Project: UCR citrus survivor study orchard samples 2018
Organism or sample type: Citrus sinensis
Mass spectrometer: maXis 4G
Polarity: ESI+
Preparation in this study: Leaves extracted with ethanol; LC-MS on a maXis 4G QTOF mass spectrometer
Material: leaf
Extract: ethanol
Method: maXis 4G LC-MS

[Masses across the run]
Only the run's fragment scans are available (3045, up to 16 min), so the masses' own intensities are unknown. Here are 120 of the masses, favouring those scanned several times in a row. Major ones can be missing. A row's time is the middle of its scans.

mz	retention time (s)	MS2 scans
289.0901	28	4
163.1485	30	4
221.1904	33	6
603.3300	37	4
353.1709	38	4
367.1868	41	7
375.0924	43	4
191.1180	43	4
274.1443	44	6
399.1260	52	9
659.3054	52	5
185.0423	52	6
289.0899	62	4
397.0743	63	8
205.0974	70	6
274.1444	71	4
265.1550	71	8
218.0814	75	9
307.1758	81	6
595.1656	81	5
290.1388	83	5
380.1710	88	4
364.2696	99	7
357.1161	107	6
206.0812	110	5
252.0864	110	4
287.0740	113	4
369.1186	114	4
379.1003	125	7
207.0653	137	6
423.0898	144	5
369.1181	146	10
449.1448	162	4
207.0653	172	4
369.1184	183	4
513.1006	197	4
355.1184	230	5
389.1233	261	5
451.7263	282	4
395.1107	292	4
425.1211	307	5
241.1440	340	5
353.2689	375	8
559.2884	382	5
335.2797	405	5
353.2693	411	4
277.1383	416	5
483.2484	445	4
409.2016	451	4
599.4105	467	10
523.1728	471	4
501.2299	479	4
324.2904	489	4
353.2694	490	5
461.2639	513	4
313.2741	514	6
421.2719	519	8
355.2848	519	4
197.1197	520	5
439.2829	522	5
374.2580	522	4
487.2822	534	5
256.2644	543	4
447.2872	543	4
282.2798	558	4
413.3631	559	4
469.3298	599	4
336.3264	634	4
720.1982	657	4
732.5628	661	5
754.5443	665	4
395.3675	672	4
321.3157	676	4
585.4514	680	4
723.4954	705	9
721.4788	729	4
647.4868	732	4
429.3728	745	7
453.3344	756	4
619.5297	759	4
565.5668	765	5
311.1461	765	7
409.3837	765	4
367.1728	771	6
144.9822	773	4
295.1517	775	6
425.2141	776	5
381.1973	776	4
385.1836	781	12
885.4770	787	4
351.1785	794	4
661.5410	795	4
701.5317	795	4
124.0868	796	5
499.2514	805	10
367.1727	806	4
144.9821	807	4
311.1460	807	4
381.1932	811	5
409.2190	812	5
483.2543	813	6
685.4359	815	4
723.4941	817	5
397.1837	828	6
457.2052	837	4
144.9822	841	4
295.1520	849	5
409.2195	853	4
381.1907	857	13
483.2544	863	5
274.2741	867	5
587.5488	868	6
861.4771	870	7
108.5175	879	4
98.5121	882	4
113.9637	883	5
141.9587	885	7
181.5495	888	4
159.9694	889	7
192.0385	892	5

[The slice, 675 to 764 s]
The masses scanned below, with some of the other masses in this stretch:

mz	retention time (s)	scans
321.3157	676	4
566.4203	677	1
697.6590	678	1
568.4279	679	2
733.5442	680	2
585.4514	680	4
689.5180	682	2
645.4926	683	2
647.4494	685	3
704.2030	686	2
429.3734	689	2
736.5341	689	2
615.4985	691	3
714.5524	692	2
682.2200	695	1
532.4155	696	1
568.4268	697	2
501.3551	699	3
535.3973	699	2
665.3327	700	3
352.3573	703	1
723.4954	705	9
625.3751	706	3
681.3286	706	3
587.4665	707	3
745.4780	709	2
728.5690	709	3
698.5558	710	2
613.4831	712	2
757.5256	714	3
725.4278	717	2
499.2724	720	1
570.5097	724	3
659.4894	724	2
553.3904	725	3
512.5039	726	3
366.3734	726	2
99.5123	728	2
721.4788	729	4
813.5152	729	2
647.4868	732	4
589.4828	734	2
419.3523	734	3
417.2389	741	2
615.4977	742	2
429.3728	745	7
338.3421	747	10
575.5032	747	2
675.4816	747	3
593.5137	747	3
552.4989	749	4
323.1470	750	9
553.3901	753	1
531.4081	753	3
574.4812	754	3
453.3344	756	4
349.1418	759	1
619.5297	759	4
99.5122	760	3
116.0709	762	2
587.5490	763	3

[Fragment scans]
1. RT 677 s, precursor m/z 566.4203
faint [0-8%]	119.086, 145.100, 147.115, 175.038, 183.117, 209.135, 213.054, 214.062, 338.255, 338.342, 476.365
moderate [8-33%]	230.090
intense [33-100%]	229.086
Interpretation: Ion formula probably C36H56NO4+.
Peaks:
- m/z 229.086 C14H13O3+

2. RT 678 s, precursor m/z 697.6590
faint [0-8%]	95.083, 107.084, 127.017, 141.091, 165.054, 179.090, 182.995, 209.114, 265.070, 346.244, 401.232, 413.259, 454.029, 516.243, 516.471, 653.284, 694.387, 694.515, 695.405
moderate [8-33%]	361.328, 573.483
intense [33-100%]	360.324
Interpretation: The ion is C44H86N2NaO2+. This scan alone may not settle the call.
Peaks:
- m/z 360.324 C22H43NNaO+

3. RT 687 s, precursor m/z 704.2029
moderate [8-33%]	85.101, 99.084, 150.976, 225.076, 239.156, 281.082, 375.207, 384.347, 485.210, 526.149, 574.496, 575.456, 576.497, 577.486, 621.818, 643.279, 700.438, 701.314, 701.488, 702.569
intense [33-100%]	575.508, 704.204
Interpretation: Small ions: 85.101 C6H13+.

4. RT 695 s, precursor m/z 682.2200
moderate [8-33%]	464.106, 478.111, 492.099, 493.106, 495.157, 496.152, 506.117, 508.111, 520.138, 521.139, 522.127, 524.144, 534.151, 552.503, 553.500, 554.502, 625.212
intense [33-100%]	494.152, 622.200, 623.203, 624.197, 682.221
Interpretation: Precursor loses C2H4O2 to 622.200.

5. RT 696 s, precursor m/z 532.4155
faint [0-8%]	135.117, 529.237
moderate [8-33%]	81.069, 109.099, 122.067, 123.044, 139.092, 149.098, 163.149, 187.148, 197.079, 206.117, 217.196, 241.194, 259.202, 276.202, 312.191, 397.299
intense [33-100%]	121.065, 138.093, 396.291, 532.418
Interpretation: Small ions: 135.117 C10H15+, 123.044 C7H7O2+, 121.065 C8H9O+.

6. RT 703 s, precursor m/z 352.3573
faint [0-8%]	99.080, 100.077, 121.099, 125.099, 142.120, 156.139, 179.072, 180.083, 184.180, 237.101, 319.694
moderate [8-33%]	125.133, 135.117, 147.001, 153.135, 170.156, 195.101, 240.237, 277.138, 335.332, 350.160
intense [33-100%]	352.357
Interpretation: Ion formula probably C23H46NO+.

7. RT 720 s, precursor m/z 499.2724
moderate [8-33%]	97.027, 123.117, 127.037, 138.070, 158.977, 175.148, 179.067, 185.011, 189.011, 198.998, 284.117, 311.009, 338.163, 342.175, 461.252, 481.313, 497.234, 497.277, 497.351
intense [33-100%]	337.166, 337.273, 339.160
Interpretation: Small ions: 123.117 C9H15+.

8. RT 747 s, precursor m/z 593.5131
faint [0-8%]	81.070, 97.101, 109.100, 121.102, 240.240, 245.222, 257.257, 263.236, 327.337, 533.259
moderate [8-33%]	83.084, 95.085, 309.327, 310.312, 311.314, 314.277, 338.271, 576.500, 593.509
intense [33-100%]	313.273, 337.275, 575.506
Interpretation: The ion is C37H69O5+. This scan alone may not settle the call.

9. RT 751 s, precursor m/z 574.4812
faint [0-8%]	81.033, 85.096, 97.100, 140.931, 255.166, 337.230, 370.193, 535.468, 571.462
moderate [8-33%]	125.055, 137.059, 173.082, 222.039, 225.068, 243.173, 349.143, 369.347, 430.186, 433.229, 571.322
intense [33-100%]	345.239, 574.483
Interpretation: Ion formula probably C36H64NO4+. This scan alone may not settle the call.

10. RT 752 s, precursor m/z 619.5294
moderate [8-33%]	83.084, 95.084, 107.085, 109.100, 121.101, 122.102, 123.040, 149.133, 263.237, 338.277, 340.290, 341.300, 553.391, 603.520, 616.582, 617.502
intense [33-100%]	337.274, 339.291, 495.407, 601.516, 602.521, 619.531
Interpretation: The ion is C39H71O5+. This scan alone may not settle the call.

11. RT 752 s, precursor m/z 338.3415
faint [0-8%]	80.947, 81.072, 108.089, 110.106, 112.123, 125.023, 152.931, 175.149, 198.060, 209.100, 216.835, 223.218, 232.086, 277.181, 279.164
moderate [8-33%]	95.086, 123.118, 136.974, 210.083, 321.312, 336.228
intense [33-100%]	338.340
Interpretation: The ion is C22H44NO+. This scan alone may not settle the call.

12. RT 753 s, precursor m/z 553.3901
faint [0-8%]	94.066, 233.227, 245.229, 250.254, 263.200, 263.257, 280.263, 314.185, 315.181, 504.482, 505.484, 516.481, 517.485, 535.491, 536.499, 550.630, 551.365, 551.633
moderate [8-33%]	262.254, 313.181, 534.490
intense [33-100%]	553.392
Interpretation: The ion is C30H58NaO5S+. This ion alone may not settle the call.

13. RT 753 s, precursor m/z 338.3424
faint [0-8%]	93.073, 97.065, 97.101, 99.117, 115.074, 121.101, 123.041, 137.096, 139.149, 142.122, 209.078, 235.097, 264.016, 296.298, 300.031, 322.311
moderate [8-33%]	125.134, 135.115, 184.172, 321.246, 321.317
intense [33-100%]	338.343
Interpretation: Ion formula probably C22H44NO+. This scan alone may not settle the call.

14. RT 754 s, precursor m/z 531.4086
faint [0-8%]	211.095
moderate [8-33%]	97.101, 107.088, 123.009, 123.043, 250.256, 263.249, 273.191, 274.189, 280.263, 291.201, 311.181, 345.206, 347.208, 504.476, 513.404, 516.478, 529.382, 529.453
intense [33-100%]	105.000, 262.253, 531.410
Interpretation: Likely CCCCCCCCCCCCOC(=O)CCSCCC(=O)OCCCCCCC(O)CCCCC or a close isomer (C30H58O5S, [M+H]+).

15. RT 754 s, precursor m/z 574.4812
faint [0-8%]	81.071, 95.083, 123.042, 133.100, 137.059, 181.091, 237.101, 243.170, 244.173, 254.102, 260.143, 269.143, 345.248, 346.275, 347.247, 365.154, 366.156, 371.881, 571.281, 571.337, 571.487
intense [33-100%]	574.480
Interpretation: Ion formula probably C36H64NO4+. This scan alone may not settle the call.

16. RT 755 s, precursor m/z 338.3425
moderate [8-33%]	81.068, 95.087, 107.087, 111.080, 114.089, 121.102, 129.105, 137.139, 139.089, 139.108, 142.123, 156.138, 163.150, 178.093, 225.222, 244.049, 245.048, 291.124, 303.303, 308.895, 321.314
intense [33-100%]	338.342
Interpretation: Ion formula probably C22H44NO+.

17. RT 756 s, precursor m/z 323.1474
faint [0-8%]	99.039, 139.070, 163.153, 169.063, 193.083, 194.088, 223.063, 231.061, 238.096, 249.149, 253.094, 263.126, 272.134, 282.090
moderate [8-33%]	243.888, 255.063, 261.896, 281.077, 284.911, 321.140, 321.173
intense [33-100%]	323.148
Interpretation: Precursor loses C2H4O2 to 263.126.

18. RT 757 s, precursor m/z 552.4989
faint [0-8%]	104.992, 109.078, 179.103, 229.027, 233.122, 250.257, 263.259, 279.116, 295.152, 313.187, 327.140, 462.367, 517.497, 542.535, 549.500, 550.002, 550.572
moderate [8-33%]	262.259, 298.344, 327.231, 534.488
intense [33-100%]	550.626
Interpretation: Ion formula probably C34H66NO4+. Some main peaks are unassigned, so the spectrum may be mixed.

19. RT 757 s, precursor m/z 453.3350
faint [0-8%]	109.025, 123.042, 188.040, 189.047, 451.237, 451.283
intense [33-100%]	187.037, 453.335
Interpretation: Ion formula probably C28H46NaO3+.
Peaks:
- m/z 187.037 C9H8NaO3+
Candidates for C28H46O3 [M+Na]+, with the chance of each:
- Cc1c(O)cc2c(c1C=O)OC(C)(CCCC(C)CCCC(C)CCCC(C)C)CC2 (0.11)
- Cc1cc(O)c(C=O)c2c1OC(C)(CCCC(C)CCCC(C)CCCC(C)C)CC2 (0.10)
- CC(=O)c1c(O)ccc2c1OC(C)(CCCC(C)CCCC(C)CCCC(C)C)CC2 (0.06)
- CC(=O)c1cc2c(cc1O)OC(C)(CCCC(C)CCCC(C)CCCC(C)C)CC2 (0.04)
- other (0.69)

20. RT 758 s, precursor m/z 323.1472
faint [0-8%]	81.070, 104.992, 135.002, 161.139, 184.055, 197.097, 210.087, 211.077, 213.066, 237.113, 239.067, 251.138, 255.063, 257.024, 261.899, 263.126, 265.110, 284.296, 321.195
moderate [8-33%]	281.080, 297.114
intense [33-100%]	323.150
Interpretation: Precursor loses C2H4O2 to 263.126. Small ions: 161.139 C6H17N4O+, 81.070 C6H9+.

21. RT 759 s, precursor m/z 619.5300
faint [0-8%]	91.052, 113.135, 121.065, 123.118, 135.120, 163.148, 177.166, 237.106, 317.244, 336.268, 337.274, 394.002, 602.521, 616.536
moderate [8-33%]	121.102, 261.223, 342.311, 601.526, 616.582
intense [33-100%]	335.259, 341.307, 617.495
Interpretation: Ion formula probably C39H71O5+. This scan alone may not settle the call.

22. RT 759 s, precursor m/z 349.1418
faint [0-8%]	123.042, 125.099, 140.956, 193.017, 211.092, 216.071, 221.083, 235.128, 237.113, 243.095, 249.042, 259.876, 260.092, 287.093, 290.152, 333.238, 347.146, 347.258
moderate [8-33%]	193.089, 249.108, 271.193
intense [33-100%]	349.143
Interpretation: No confident match or formula.

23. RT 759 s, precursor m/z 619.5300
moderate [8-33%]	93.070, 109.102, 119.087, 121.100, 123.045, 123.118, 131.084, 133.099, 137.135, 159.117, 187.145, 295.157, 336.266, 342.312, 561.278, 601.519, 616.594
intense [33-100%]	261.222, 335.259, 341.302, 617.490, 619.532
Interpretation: Ion formula probably C39H71O5+. This scan alone may not settle the call.

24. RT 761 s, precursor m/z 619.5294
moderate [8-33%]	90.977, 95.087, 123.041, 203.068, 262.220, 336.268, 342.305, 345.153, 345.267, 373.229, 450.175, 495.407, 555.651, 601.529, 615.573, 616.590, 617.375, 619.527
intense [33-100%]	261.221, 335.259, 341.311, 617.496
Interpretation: Ion formula probably C39H71O5+. Some main peaks are unassigned, so the spectrum may be mixed.

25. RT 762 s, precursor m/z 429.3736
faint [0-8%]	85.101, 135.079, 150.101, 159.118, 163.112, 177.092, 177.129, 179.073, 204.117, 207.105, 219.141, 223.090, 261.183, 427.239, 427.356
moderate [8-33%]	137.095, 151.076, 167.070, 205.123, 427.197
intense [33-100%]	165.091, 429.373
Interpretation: Ion formula probably C29H49O2+.
Peaks:
- m/z 85.101 C6H13+
- m/z 135.079 C9H11O+
- m/z 151.076 C9H11O2+
- m/z 159.118 C12H15+
- m/z 163.112 C11H15O+
- m/z 165.091 C10H13O2+
- m/z 205.123 C13H17O2+
- m/z 429.373 C29H49O2+ (precursor)

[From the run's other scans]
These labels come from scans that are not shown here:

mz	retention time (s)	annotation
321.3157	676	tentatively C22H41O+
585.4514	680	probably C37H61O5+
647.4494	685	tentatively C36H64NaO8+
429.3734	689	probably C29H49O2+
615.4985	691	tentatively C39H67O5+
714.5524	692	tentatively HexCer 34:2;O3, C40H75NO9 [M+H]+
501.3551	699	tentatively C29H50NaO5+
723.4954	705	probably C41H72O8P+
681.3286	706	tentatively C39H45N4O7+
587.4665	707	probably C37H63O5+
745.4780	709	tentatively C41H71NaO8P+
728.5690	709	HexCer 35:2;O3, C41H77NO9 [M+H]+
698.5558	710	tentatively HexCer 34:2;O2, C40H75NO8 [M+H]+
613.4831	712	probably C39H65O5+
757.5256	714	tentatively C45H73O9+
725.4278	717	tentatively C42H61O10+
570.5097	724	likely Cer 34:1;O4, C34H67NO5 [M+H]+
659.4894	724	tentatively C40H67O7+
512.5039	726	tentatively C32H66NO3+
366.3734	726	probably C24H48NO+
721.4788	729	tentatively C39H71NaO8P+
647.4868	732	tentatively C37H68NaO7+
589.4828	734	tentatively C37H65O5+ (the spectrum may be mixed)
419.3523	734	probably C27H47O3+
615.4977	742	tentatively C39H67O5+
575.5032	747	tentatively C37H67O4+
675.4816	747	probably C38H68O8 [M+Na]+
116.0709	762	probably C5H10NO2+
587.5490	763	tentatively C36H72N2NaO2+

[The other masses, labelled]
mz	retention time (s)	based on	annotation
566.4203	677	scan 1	tentatively C36H56NO4+
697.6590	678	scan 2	probably C44H86N2NaO2+
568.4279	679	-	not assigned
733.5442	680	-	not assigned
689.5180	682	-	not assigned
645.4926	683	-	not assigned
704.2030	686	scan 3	not assigned
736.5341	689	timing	probably [M+Na]+ of the molecule that gives 714.5524 (tentatively HexCer 34:2;O3)
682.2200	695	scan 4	not assigned
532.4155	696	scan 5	not assigned
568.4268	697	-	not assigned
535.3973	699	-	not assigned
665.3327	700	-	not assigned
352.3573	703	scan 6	tentatively C23H46NO+
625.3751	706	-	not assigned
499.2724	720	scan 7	not assigned
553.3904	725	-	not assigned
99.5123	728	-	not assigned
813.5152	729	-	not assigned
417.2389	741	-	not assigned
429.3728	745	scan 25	tentatively C29H49O2+
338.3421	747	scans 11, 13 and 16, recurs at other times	probably C22H44NO+ (perhaps background, or a peak's tail)
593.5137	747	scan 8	probably C37H69O5+
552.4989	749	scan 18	tentatively C34H66NO4+ (the spectrum may be mixed)
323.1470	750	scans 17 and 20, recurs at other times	not assigned (perhaps background, or a peak's tail)
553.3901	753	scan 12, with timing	probably [M+Na]+ of the molecule that gives 531.4081 (likely CCCCCCCCCCCCOC(=O)CCSCCC(=O)OCCCCCCC(O)CCCCC or an isomer), usually a lab contaminant
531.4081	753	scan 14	likely CCCCCCCCCCCCOC(=O)CCSCCC(=O)OCCCCCCC(O)CCCCC or an isomer, C30H58O5S [M+H]+, usually a lab contaminant
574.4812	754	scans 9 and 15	tentatively C36H64NO4+
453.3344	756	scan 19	tentatively C28H46NaO3+
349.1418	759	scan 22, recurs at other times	not assigned (perhaps background, or a peak's tail)
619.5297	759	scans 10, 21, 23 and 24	probably C39H71O5+
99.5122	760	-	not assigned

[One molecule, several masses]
- At 692 s, 2 masses probably come from one molecule, tentatively HexCer 34:2;O3 (C40H75NO9): 714.5524 [M+H]+ and 736.5341 [M+Na]+.
- At 753 s, 2 masses probably come from one molecule, likely CCCCCCCCCCCCOC(=O)CCSCCC(=O)OCCCCCCC(O)CCCCC or an isomer (C30H58O5S), usually a lab contaminant: 531.4081 [M+H]+ and 553.3901 [M+Na]+.